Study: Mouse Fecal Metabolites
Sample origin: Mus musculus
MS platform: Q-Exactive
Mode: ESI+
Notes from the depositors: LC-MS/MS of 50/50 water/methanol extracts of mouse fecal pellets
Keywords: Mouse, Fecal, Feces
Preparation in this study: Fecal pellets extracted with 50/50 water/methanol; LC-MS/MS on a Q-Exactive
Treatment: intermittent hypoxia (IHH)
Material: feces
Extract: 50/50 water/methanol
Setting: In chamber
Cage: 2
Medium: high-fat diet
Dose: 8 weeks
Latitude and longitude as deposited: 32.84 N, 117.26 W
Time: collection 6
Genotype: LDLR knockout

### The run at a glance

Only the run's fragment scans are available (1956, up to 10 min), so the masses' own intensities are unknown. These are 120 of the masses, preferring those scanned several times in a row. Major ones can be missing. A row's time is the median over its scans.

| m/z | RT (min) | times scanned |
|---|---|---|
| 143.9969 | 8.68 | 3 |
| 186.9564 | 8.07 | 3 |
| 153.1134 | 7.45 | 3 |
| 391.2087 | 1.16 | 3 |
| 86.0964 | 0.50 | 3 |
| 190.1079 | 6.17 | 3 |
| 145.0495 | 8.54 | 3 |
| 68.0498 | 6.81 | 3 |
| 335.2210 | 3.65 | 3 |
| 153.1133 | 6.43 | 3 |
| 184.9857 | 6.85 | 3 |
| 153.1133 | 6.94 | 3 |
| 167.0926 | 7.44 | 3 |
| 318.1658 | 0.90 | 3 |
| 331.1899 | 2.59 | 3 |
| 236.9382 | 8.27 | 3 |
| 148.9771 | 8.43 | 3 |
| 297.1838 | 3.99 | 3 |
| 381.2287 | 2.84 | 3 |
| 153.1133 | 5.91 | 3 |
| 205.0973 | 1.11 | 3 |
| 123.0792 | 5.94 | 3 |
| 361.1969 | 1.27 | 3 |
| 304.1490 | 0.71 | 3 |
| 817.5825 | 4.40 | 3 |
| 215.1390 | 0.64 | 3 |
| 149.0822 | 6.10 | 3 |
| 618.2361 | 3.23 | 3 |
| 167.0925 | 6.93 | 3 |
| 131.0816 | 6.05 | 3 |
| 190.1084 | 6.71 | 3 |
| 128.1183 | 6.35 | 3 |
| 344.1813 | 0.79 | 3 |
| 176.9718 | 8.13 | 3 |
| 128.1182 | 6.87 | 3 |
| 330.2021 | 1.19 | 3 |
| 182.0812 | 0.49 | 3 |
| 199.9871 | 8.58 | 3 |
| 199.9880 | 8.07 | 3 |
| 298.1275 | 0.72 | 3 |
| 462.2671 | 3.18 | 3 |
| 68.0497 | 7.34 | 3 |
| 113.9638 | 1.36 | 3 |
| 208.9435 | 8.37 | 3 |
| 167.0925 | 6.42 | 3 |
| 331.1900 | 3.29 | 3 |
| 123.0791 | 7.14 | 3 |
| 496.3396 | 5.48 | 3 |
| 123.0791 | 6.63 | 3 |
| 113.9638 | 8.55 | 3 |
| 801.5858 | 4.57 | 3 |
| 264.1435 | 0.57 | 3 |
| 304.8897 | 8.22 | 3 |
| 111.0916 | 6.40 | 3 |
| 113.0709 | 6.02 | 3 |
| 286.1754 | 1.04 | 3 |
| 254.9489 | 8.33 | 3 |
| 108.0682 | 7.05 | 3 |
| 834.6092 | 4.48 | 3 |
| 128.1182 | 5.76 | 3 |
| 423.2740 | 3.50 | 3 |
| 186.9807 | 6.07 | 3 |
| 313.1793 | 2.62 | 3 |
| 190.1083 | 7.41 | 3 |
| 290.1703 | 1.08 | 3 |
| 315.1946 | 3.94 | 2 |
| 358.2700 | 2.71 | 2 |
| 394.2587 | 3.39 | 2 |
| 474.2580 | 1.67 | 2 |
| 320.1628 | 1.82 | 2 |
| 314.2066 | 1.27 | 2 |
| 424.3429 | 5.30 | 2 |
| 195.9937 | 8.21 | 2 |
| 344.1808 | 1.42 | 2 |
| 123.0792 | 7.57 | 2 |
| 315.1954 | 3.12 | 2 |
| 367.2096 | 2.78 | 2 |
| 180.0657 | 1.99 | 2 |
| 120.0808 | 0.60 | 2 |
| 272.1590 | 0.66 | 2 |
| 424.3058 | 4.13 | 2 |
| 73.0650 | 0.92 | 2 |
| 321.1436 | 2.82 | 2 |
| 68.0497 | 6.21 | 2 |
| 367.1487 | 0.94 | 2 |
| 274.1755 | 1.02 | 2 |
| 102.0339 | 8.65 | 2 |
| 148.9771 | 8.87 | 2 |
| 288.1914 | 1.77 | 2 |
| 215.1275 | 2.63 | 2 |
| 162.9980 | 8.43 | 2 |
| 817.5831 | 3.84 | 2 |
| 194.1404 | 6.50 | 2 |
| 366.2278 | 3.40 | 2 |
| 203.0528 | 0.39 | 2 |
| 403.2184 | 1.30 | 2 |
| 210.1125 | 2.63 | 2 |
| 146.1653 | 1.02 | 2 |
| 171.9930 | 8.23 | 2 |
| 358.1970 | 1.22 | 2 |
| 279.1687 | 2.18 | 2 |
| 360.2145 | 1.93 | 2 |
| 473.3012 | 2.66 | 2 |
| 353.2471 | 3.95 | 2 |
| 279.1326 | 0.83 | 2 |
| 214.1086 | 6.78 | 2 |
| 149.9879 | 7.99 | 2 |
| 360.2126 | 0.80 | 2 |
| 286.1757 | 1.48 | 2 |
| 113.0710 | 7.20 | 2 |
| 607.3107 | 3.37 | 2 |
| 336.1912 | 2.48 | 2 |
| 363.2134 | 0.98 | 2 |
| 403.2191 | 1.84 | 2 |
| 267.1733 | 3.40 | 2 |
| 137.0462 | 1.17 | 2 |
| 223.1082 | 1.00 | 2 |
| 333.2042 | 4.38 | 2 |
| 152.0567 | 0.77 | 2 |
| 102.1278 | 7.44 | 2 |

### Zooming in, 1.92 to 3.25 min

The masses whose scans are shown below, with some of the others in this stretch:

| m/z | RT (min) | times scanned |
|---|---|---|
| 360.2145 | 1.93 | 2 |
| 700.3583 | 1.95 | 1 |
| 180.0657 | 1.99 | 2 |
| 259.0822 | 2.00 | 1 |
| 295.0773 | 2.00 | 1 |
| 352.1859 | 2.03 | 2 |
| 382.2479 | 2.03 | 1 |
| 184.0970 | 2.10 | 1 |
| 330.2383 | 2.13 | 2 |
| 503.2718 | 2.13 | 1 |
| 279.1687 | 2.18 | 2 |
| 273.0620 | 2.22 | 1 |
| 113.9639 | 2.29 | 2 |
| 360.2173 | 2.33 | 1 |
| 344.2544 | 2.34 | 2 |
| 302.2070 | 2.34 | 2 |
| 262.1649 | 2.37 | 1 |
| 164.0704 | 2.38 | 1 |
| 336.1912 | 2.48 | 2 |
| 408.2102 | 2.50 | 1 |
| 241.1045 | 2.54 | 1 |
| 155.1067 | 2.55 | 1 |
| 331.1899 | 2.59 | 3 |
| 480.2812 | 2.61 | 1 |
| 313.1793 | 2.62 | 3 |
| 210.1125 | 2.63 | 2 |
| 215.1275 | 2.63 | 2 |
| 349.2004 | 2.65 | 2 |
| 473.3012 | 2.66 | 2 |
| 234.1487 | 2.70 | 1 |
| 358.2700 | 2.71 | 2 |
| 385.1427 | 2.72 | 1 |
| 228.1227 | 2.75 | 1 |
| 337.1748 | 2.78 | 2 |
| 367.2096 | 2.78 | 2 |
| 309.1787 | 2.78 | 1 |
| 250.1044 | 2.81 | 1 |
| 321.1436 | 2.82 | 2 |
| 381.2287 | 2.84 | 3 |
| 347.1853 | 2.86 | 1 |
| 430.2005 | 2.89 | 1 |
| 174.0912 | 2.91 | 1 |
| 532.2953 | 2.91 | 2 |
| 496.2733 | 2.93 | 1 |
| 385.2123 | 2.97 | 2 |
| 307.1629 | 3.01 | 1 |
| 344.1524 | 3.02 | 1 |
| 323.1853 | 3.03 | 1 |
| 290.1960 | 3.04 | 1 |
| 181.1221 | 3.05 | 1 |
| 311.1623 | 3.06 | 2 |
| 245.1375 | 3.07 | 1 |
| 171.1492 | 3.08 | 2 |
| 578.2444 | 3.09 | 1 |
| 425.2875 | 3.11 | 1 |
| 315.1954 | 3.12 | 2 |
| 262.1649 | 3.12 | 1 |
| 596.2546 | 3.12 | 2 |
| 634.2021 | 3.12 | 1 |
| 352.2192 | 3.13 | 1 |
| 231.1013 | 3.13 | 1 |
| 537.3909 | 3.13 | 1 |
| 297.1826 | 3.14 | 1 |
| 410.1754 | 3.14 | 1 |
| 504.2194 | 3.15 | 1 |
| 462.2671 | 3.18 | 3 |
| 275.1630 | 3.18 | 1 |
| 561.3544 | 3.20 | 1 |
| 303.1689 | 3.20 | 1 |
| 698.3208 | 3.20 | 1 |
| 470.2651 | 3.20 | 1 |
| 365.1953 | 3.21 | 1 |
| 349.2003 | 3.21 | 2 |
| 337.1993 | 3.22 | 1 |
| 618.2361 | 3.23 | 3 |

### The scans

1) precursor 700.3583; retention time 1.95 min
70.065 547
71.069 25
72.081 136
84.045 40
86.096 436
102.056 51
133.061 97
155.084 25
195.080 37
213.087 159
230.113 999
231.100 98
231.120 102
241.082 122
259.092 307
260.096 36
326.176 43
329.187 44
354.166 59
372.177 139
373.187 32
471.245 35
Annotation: Low-mass fragments fit 102.056 C4H8NO2+, 86.096 C5H12N+, 72.081 C4H10N+, 70.065 C4H8N+. Commonly read as 86.096 (leucine or isoleucine immonium), 70.065 (proline immonium), though other structures fit.

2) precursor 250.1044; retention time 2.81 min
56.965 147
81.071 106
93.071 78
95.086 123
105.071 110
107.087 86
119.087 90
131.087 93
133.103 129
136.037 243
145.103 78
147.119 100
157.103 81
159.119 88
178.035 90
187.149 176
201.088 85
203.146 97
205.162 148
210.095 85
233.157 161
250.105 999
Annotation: C11H17NNaO4+; most likely C11H17NO4 as [M+Na]+. No structure assigned.

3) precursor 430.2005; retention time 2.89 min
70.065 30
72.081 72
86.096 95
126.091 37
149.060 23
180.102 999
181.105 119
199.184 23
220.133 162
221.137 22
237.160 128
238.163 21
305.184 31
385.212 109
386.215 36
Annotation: Low-mass fragments fit 86.096 C5H12N+, 72.081 C4H10N+. Candidate ion formulas, none certain: C19H32N3O6S+, score 0.12.

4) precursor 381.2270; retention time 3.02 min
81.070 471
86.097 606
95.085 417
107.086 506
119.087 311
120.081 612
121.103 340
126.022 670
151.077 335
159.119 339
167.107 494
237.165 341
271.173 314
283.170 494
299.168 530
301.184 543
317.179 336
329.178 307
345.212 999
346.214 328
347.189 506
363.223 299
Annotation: Low-mass fragments fit 120.081 C8H10N+, 107.086 C8H11+, 95.085 C7H11+, 86.097 C5H12N+, 81.070 C6H9+. Commonly read as 120.081 (phenylalanine immonium), 86.097 (leucine or isoleucine immonium), though other structures fit.

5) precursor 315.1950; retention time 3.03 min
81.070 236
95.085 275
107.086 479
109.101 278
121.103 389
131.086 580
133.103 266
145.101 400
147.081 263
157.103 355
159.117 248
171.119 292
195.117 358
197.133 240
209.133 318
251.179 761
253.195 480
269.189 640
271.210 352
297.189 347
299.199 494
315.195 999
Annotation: Neutral losses: CH2O2 to 269.189, CH2O2 + H2O to 251.179. Low-mass fragments fit 159.117 C12H15+, 145.101 C11H13+, 131.086 C10H11+, 109.101 C8H13+, 107.086 C8H11+, 95.085 C7H11+, 81.070 C6H9+.

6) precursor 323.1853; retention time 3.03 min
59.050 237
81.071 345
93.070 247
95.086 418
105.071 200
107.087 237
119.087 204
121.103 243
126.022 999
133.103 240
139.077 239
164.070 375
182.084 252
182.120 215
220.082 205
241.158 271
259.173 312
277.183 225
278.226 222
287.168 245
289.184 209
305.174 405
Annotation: Neutral losses: H2O to 305.174. Low-mass fragments fit 95.086 C7H11+, 93.070 C7H9+, 81.071 C6H9+, 59.050 C3H7O+.

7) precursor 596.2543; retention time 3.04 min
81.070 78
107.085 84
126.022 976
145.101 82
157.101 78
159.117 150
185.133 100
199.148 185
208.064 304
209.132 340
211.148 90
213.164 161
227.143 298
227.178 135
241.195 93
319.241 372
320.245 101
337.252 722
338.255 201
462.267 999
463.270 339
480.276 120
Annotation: Tentatively 3-Sulfocholyltaurine, CC(CCC(=O)NCCS(=O)(=O)O)C1CCC2C3C(O)CC4CC(OS(=O)(=O)O)CCC4(C)C3CC(O)C12C or a related isomer (C26H45NO10S2, [M+H]+). Confidence 0.52.
Annotated peaks: 81.070 = C6H9+; 107.085 = C8H11+; 126.022 = C2H8NO3S+; 145.101 = C11H13+; 157.101 = C12H13+; 159.117 = C12H15+; 185.133 = C14H17+; 199.148 = C15H19+; 208.064 = C7H14NO4S+; 209.132 = C16H17+; 211.148 = C16H19+; 213.164 = C16H21+; 227.143 = C16H19O+; 227.178 = C17H23+; 241.195 = C18H25+; 319.241 = C24H31+; 337.252 = C24H33O+; 462.267 = C22H40NO9+ (C4H6OS2 lost)
Possible structures for C26H45NO10S2 [M+H]+ (probability): 3-Sulfocholyltaurine, CC(CCC(=O)NCCS(=O)(=O)O)C1CCC2C3C(O)CC4CC(OS(=O)(=O)O)CCC4(C)C3CC(O)C12C 40%; CC(CCC(=O)NCCS(=O)(=O)O)C1CCC2C3C(OS(=O)(=O)O)CC4CC(O)CCC4(C)C3CC(O)C12C 13%; CC(CCC(=O)NCCS(=O)(=O)O)C1CCC2C3C(OS(=O)(=O)O)C(O)C4CC(O)CCC4(C)C3CCC12C 6%; something else 41%

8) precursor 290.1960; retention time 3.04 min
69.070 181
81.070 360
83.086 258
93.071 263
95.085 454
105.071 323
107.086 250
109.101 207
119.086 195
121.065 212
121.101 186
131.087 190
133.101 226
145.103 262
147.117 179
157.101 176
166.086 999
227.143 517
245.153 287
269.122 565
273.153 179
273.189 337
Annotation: Tentative composition C14H28NO5+. This scan alone may not settle the call. Some main peaks are unassigned, so the spectrum may be mixed.

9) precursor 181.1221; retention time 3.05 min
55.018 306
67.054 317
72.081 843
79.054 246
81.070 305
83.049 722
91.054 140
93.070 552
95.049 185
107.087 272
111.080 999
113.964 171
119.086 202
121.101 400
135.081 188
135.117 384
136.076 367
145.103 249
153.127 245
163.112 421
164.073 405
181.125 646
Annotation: Neutral losses: H2O to 163.112, CO to 153.127, CH2O2 to 135.117, C2H4O2 to 121.101. Low-mass fragments fit 135.117 C10H15+, 121.101 C9H13+, 119.086 C9H11+, 93.070 C7H9+, 91.054 C7H7+, 81.070 C6H9+, 79.054 C6H7+, 72.081 C4H10N+, 67.054 C5H7+, 55.018 C3H3O+.

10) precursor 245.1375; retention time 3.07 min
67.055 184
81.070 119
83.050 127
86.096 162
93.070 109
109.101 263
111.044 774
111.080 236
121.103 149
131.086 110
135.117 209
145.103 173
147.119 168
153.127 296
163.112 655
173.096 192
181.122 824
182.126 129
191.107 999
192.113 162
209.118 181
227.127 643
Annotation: Formula C12H20O5 ([M+H]+), rings plus double bonds: 3. No structure assigned.
Annotated peaks: 67.055 = C5H7+ (C7H14O5 lost); 81.070 = C6H9+ (C6H12O5 lost); 83.050 = C5H7O+ (C7H14O4 lost); 93.070 = C7H9+ (C5H12O5 lost); 109.101 = C8H13+ (C4H8O5 lost); 111.044 = C6H7O2+ (C6H14O3 lost); 111.080 = C7H11O+ (C5H10O4 lost); 131.086 = C10H11+; 135.117 = C10H15+ (C2H6O5 lost); 153.127 = C10H17O+ (C2H4O4 lost); 163.112 = C11H15O+; 173.096 = C12H13O+; 181.122 = C11H17O2+ (CH2O2 + H2O lost); 191.107 = C12H15O2+ (3 H2O lost); 209.118 = C12H17O3+ (2 H2O lost); 227.127 = C12H19O4+ (H2O lost)

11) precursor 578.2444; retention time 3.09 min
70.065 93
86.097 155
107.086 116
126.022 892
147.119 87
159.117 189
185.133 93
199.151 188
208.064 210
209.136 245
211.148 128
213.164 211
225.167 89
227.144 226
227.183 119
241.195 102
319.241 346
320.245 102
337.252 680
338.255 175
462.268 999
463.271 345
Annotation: Tentatively 3-Sulfocholyltaurine, CC(CCC(=O)NCCS(=O)(=O)O)C1CCC2C3C(O)CC4CC(OS(=O)(=O)O)CCC4(C)C3CC(O)C12C or a related isomer (C26H45NO10S2, [M+H-H2O]+). Confidence 0.52.
Annotated peaks: 70.065 = C4H8N+; 86.097 = C5H12N+; 107.086 = C8H11+; 126.022 = C2H8NO3S+; 159.117 = C12H15+; 185.133 = C14H17+; 199.151 = C12H23S+; 208.064 = C7H14NO4S+; 209.136 = C13H21S+; 211.148 = C16H19+; 213.164 = C16H21+; 225.167 = C14H25S+; 227.144 = C16H19O+; 227.183 = C14H27S+; 241.195 = C18H25+; 319.241 = C24H31+; 337.252 = C24H33O+
Possible structures (probability): 3-Sulfocholyltaurine, CC(CCC(=O)NCCS(=O)(=O)O)C1CCC2C3C(O)CC4CC(OS(=O)(=O)O)CCC4(C)C3CC(O)C12C as [M+H-H2O]+ 20%; CC(CCC(=O)NCCS(=O)(=O)O)C1CCC2C3C(OS(=O)(=O)O)CC4CC(O)CCC4(C)C3CC(O)C12C as [M+H-H2O]+ 7%; CC(CCC(=O)NCCS(=O)(=O)O)C1CCC2C3C(O)C=C4CC(OS(=O)(=O)O)CCC4(C)C3CCC12C as [M+H]+ 6%; something else 67%

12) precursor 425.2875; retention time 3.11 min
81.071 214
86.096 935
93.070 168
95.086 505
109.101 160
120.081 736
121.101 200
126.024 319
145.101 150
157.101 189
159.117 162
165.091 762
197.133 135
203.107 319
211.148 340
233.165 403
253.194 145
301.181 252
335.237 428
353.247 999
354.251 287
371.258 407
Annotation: Neutral losses: 3 H2O to 371.258. Low-mass fragments fit 159.117 C12H15+, 157.101 C12H13+, 145.101 C11H13+, 121.101 C9H13+, 120.081 C8H10N+, 109.101 C8H13+, 95.086 C7H11+, 93.070 C7H9+, 86.096 C5H12N+, 81.071 C6H9+. Commonly read as 120.081 (phenylalanine immonium), 86.096 (leucine or isoleucine immonium), though other structures fit.

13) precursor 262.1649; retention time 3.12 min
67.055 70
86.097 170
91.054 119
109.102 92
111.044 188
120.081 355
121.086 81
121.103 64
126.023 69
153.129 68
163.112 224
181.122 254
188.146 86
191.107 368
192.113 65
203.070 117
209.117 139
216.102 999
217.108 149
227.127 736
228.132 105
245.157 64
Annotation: Elutes with scan 10, and the two masses fit one molecule, C12H20O5, as [M+H]+ there and [M+NH4]+ here. So this ion is probably C12H24NO5+.
Annotated peaks: 67.055 = C5H7+ (C7H17NO5 lost); 91.054 = C7H7+; 111.044 = C6H7O2+; 163.112 = C11H15O+; 181.122 = C11H17O2+; 191.107 = C12H15O2+; 209.117 = C12H17O3+ (2 H2O + NH3 lost); 227.127 = C12H19O4+ (H2O + NH3 lost)

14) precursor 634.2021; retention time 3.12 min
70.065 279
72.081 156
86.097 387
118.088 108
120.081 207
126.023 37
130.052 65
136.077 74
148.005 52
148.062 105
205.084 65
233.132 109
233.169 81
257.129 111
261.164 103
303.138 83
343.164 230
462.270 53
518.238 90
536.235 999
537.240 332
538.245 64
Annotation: Low-mass fragments fit 120.081 C8H10N+, 86.097 C5H12N+, 72.081 C4H10N+, 70.065 C4H8N+. Commonly read as 120.081 (phenylalanine immonium), 70.065 (proline immonium), though other structures fit.

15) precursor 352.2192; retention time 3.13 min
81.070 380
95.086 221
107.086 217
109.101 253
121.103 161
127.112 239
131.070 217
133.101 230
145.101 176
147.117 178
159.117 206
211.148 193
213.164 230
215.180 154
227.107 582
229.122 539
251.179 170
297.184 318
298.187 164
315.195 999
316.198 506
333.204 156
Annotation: Reads as calcium adduct ion (CaC15H38NO3S+). Confidence 0.51.

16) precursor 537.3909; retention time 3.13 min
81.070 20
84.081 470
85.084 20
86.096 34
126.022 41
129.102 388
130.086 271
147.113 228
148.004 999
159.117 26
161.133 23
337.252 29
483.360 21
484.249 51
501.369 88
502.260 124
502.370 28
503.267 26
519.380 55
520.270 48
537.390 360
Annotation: [M+H]+ of C30H52N2O6; probably Lys-CA, CC(CCC(=O)NC(CCCCN)C(=O)O)C1CCC2C3C(O)CC4CC(O)CCC4(C)C3CC(O)C12C or a near isomer. Confidence 0.81.
Annotated peaks: 84.081 = C5H10N+; 129.102 = C6H13N2O+; 130.086 = C6H12NO2+; 147.113 = C6H15N2O2+; 501.369 = C30H49N2O4+ (2 H2O lost); 519.380 = C30H51N2O5+ (H2O lost); 537.390 = precursor
Possible structures for C30H52N2O6 [M+H]+ (probability): Lys-CA, CC(CCC(=O)NC(CCCCN)C(=O)O)C1CCC2C3C(O)CC4CC(O)CCC4(C)C3CC(O)C12C 31%; something else 69%

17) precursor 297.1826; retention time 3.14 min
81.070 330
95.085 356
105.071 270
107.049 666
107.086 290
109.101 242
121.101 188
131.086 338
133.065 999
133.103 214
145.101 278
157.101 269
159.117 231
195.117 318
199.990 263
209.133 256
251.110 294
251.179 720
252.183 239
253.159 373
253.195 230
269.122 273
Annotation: Low-mass fragments fit 159.117 C12H15+, 157.101 C12H13+, 145.101 C11H13+, 131.086 C10H11+, 121.101 C9H13+, 109.101 C8H13+, 107.086 C8H11+, 95.085 C7H11+, 81.070 C6H9+.

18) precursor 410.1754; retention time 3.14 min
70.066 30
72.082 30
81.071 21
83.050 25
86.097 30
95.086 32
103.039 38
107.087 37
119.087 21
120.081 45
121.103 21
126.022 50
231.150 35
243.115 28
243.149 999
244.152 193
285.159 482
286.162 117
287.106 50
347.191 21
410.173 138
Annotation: Tentative composition C19H28N3O5S+. Confidence 0.58.
Annotated peaks: 120.081 = C8H10N+; 126.022 = C2H8NO3S+; 243.149 = C15H19N2O+ (C4H9NO4S lost); 285.159 = C17H21N2O2+ (C2H7NO3S lost); 287.106 = C12H19N2O4S+ (C7H9NO lost); 410.173 = precursor

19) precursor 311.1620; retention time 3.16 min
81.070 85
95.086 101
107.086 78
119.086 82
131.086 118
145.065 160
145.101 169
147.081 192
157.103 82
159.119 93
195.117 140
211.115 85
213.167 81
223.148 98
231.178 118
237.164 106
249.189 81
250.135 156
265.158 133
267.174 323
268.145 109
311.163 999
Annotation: Tentative composition C20H23O3+. The call may need more than this one scan. Confidence 0.68.
Annotated peaks: 81.070 = C6H9+; 95.086 = C7H11+; 107.086 = C8H11+; 119.086 = C9H11+ (C11H12O3 lost); 131.086 = C10H11+ (C10H12O3 lost); 145.065 = C10H9O+ (C10H14O2 lost); 145.101 = C11H13+ (C9H10O3 lost); 147.081 = C10H11O+ (C10H12O2 lost); 195.117 = C15H15+ (C5H8O3 lost); 223.148 = C17H19+ (C3H4O3 lost); 237.164 = C18H21+ (C2H2O3 lost); 250.135 = C18H18O+•; 265.158 = C19H21O+ (CH2O2 lost); 267.174 = C19H23O+ (CO2 lost); 268.145 = C18H20O2+•; 311.163 = precursor

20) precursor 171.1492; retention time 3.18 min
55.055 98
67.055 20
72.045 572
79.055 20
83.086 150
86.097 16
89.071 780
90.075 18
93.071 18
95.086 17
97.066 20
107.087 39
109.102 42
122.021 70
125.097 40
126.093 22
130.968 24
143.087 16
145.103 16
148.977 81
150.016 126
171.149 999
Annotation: Tentatively 3-Cyclohexyl-1,1-dimethylurea, CN(C)C(=O)NC1CCCCC1 (C9H18N2O, [M+H]+). Confidence 0.62.
Annotated peaks: 55.055 = C4H7+ (C5H12N2O lost); 72.045 = C3H6NO+ (C6H13N lost); 83.086 = C6H11+ (C3H8N2O lost); 89.071 = C3H9N2O+ (C6H10 lost); 107.087 = C8H11+; 109.102 = C8H13+ (CH6N2O lost); 171.149 = precursor
Possible structures for C9H18N2O [M+H]+ (probability): 3-Cyclohexyl-1,1-dimethylurea, CN(C)C(=O)NC1CCCCC1 62%; something else 38%

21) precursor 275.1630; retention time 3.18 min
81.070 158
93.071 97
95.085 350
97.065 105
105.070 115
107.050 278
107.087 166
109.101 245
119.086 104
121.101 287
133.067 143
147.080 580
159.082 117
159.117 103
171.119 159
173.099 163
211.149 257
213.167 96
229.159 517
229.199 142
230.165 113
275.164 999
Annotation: Tentatively Podocarpic acid, CC1(C(=O)O)CCCC2(C)c3cc(O)ccc3CCC12 (C17H22O3, [M+H]+). Confidence 0.55.
Annotated peaks: 81.070 = C6H9+ (C11H14O3 lost); 93.071 = C7H9+ (C10H14O3 lost); 95.085 = C7H11+ (C10H12O3 lost); 97.065 = C6H9O+ (C11H14O2 lost); 105.070 = C8H9+ (C9H14O3 lost); 109.101 = C8H13+ (C9H10O3 lost); 119.086 = C9H11+ (C8H12O3 lost); 121.101 = C9H13+ (C8H10O3 lost); 147.080 = C10H11O+ (C7H12O2 lost); 159.117 = C12H15+ (C5H8O3 lost); 211.149 = C16H19+ (CH2O2 + H2O lost); 229.159 = C16H21O+ (CH2O2 lost); 230.165 = C16H22O+•; 275.164 = precursor
Possible structures for C17H22O3 [M+H]+ (probability): Podocarpic acid, CC1(C(=O)O)CCCC2(C)c3cc(O)ccc3CCC12 55%; 13-Hydroxy-8,11,13-podocarpatrien-18-oic acid, CC1(C(=O)O)CCCC2(C)c3ccc(O)cc3CCC12 16%; something else 29%

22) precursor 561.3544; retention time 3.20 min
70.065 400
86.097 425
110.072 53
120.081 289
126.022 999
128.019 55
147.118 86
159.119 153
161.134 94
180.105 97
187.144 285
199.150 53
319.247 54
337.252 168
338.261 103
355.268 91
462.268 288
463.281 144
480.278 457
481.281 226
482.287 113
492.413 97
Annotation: Low-mass fragments fit 147.118 C11H15+, 120.081 C8H10N+, 86.097 C5H12N+, 70.065 C4H8N+. Commonly read as 120.081 (phenylalanine immonium), 86.097 (leucine or isoleucine immonium), 70.065 (proline immonium), though other structures fit.

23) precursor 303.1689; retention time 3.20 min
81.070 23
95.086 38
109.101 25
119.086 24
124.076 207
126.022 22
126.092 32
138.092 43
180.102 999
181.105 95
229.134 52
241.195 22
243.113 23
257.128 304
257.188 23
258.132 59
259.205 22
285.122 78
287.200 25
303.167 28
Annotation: Neutral losses: C2H6O to 257.128. Candidate ion formulas, none certain: C17H23N2O3+, score 0.14.

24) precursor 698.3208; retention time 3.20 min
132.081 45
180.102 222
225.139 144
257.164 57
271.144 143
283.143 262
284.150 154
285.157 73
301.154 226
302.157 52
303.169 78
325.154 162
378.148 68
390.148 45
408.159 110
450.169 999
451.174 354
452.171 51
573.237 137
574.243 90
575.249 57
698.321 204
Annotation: C35H48N5O8S+; most likely C35H47N5O8S as [M+H]+. No structure assigned. Confidence 0.85. Likely class: Tetrapyrroles and derivatives.
Annotated peaks: 132.081 = C9H10N+; 180.102 = C10H14NO2+; 257.164 = C16H21N2O+; 390.148 = C19H24N3O4S+; 408.159 = C19H26N3O5S+; 450.169 = C21H28N3O6S+; 573.237 = C28H37N4O7S+ (C7H11NO lost); 698.321 = precursor

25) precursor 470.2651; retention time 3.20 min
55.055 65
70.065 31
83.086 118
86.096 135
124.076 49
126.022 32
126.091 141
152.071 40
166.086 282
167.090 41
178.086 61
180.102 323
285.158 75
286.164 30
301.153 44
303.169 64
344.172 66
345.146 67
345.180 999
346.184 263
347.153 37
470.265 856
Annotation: Low-mass fragments fit 86.096 C5H12N+, 83.086 C6H11+, 55.055 C4H7+. Candidate ion formulas, none certain: C26H36N3O5+, score 0.23.

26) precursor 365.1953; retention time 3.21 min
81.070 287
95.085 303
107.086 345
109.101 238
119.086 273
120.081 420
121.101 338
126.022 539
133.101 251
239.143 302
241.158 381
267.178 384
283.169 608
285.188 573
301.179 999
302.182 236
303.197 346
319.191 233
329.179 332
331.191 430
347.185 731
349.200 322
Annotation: Neutral losses: H2O to 347.185, CH2O2 to 319.191, CH2O2 + H2O to 301.179. Low-mass fragments fit 133.101 C10H13+, 121.101 C9H13+, 120.081 C8H10N+, 119.086 C9H11+, 109.101 C8H13+, 107.086 C8H11+, 95.085 C7H11+, 81.070 C6H9+. Commonly read as 120.081 (phenylalanine immonium), though other structures fit.

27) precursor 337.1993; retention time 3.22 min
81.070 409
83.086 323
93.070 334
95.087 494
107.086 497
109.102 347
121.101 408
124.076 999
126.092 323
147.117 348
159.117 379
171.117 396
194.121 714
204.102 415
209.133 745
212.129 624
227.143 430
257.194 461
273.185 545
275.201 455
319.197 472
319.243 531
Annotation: Neutral losses: CH2O2 + H2O to 273.185. Low-mass fragments fit 171.117 C13H15+, 159.117 C12H15+, 147.117 C11H15+, 121.101 C9H13+, 107.086 C8H11+, 95.087 C7H11+, 93.070 C7H9+, 83.086 C6H11+, 81.070 C6H9+.

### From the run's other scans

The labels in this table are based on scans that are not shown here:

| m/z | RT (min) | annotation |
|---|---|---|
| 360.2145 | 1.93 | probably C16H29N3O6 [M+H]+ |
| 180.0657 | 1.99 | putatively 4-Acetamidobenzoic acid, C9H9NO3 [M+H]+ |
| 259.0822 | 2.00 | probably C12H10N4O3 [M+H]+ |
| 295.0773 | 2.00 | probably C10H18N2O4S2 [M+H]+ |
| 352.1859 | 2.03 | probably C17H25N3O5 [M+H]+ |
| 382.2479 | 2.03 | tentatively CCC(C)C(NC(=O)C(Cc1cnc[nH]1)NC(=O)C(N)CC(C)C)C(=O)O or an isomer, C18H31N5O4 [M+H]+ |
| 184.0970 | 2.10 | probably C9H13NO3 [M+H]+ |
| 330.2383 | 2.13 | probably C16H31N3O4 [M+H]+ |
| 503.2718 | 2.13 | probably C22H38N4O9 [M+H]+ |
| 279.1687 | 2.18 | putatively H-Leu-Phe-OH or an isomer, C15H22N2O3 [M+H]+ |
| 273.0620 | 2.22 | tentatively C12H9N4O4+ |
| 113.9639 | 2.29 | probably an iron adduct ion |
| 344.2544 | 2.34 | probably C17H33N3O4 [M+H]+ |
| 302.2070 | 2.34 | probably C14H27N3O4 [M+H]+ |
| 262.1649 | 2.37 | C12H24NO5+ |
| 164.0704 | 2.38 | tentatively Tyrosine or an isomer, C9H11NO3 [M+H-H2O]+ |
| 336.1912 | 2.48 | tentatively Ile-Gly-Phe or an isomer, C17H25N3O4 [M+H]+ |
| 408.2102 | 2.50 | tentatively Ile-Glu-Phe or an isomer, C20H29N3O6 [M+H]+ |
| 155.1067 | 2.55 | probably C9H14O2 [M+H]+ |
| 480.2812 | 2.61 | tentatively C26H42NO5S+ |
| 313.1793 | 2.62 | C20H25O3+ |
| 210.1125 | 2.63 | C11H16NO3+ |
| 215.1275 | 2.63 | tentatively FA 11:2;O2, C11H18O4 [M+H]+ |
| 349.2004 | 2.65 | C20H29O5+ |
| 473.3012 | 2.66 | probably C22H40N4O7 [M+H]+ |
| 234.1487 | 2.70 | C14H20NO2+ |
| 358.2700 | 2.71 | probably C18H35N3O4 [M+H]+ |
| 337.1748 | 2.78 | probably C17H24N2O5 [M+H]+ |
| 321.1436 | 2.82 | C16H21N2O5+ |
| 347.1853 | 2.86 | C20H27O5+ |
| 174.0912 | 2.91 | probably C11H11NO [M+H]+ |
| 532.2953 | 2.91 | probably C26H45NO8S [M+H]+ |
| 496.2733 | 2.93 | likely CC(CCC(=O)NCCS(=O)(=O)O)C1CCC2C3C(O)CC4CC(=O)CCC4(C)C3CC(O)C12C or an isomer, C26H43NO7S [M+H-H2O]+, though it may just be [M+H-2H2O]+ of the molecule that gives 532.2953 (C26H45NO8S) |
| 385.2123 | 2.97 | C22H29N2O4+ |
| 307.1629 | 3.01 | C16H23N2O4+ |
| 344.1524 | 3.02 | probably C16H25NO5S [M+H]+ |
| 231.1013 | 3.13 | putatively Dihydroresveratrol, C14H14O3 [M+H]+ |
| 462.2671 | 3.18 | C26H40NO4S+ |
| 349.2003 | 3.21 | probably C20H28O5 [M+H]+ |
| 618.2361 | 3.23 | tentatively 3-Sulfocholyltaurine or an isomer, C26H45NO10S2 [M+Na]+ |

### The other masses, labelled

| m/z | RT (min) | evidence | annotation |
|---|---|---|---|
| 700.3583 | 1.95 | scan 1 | unknown |
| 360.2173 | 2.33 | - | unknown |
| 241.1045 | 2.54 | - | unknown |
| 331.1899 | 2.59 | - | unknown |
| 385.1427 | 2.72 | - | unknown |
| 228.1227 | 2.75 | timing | probably [M+H]+ of the molecule that gives 250.1044 (C11H17NO4) |
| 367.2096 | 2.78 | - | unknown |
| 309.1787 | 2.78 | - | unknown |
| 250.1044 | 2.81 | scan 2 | probably C11H17NO4 [M+Na]+ |
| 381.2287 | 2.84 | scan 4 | unknown |
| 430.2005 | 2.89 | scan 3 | unknown |
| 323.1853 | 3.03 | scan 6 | unknown |
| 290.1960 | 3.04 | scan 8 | tentatively C14H28NO5+ (the spectrum may be mixed) |
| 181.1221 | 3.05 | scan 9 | unknown |
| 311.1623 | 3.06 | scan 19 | tentatively C20H23O3+ |
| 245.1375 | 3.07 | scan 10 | probably C12H20O5 [M+H]+ |
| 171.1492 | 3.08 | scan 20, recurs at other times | tentatively 3-Cyclohexyl-1,1-dimethylurea, C9H18N2O [M+H]+ (perhaps background, or a peak's tail) |
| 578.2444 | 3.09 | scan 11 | tentatively 3-Sulfocholyltaurine or an isomer, C26H45NO10S2 [M+H-H2O]+ |
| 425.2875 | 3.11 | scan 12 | unknown |
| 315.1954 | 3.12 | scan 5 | unknown |
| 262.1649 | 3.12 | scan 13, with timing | probably [M+NH4]+ of the molecule that gives 245.1375 (C12H20O5) |
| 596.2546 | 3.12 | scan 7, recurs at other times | tentatively 3-Sulfocholyltaurine or an isomer, C26H45NO10S2 [M+H]+ (perhaps background, or a peak's tail) |
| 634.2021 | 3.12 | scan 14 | unknown |
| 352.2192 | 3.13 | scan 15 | probably a calcium adduct ion |
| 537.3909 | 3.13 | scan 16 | likely Lys-CA or an isomer, C30H52N2O6 [M+H]+ |
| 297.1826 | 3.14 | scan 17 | unknown |
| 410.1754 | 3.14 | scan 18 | tentatively C19H28N3O5S+ |
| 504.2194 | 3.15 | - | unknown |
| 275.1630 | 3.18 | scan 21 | tentatively Podocarpic acid, C17H22O3 [M+H]+ |
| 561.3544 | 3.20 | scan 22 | unknown |
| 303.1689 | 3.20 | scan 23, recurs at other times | unknown (perhaps background, or a peak's tail) |
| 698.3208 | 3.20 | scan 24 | probably C35H47N5O8S [M+H]+ |
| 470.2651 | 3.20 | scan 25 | unknown |
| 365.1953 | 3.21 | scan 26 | unknown |
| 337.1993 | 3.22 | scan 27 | unknown |

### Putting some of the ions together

- At 2.81 min, 2 masses probably come from one molecule, C11H17NO4: 250.1044 [M+Na]+ and 228.1227 [M+H]+.
- At 3.07 min, 2 masses probably come from one molecule, C12H20O5: 245.1375 [M+H]+ and 262.1649 [M+NH4]+.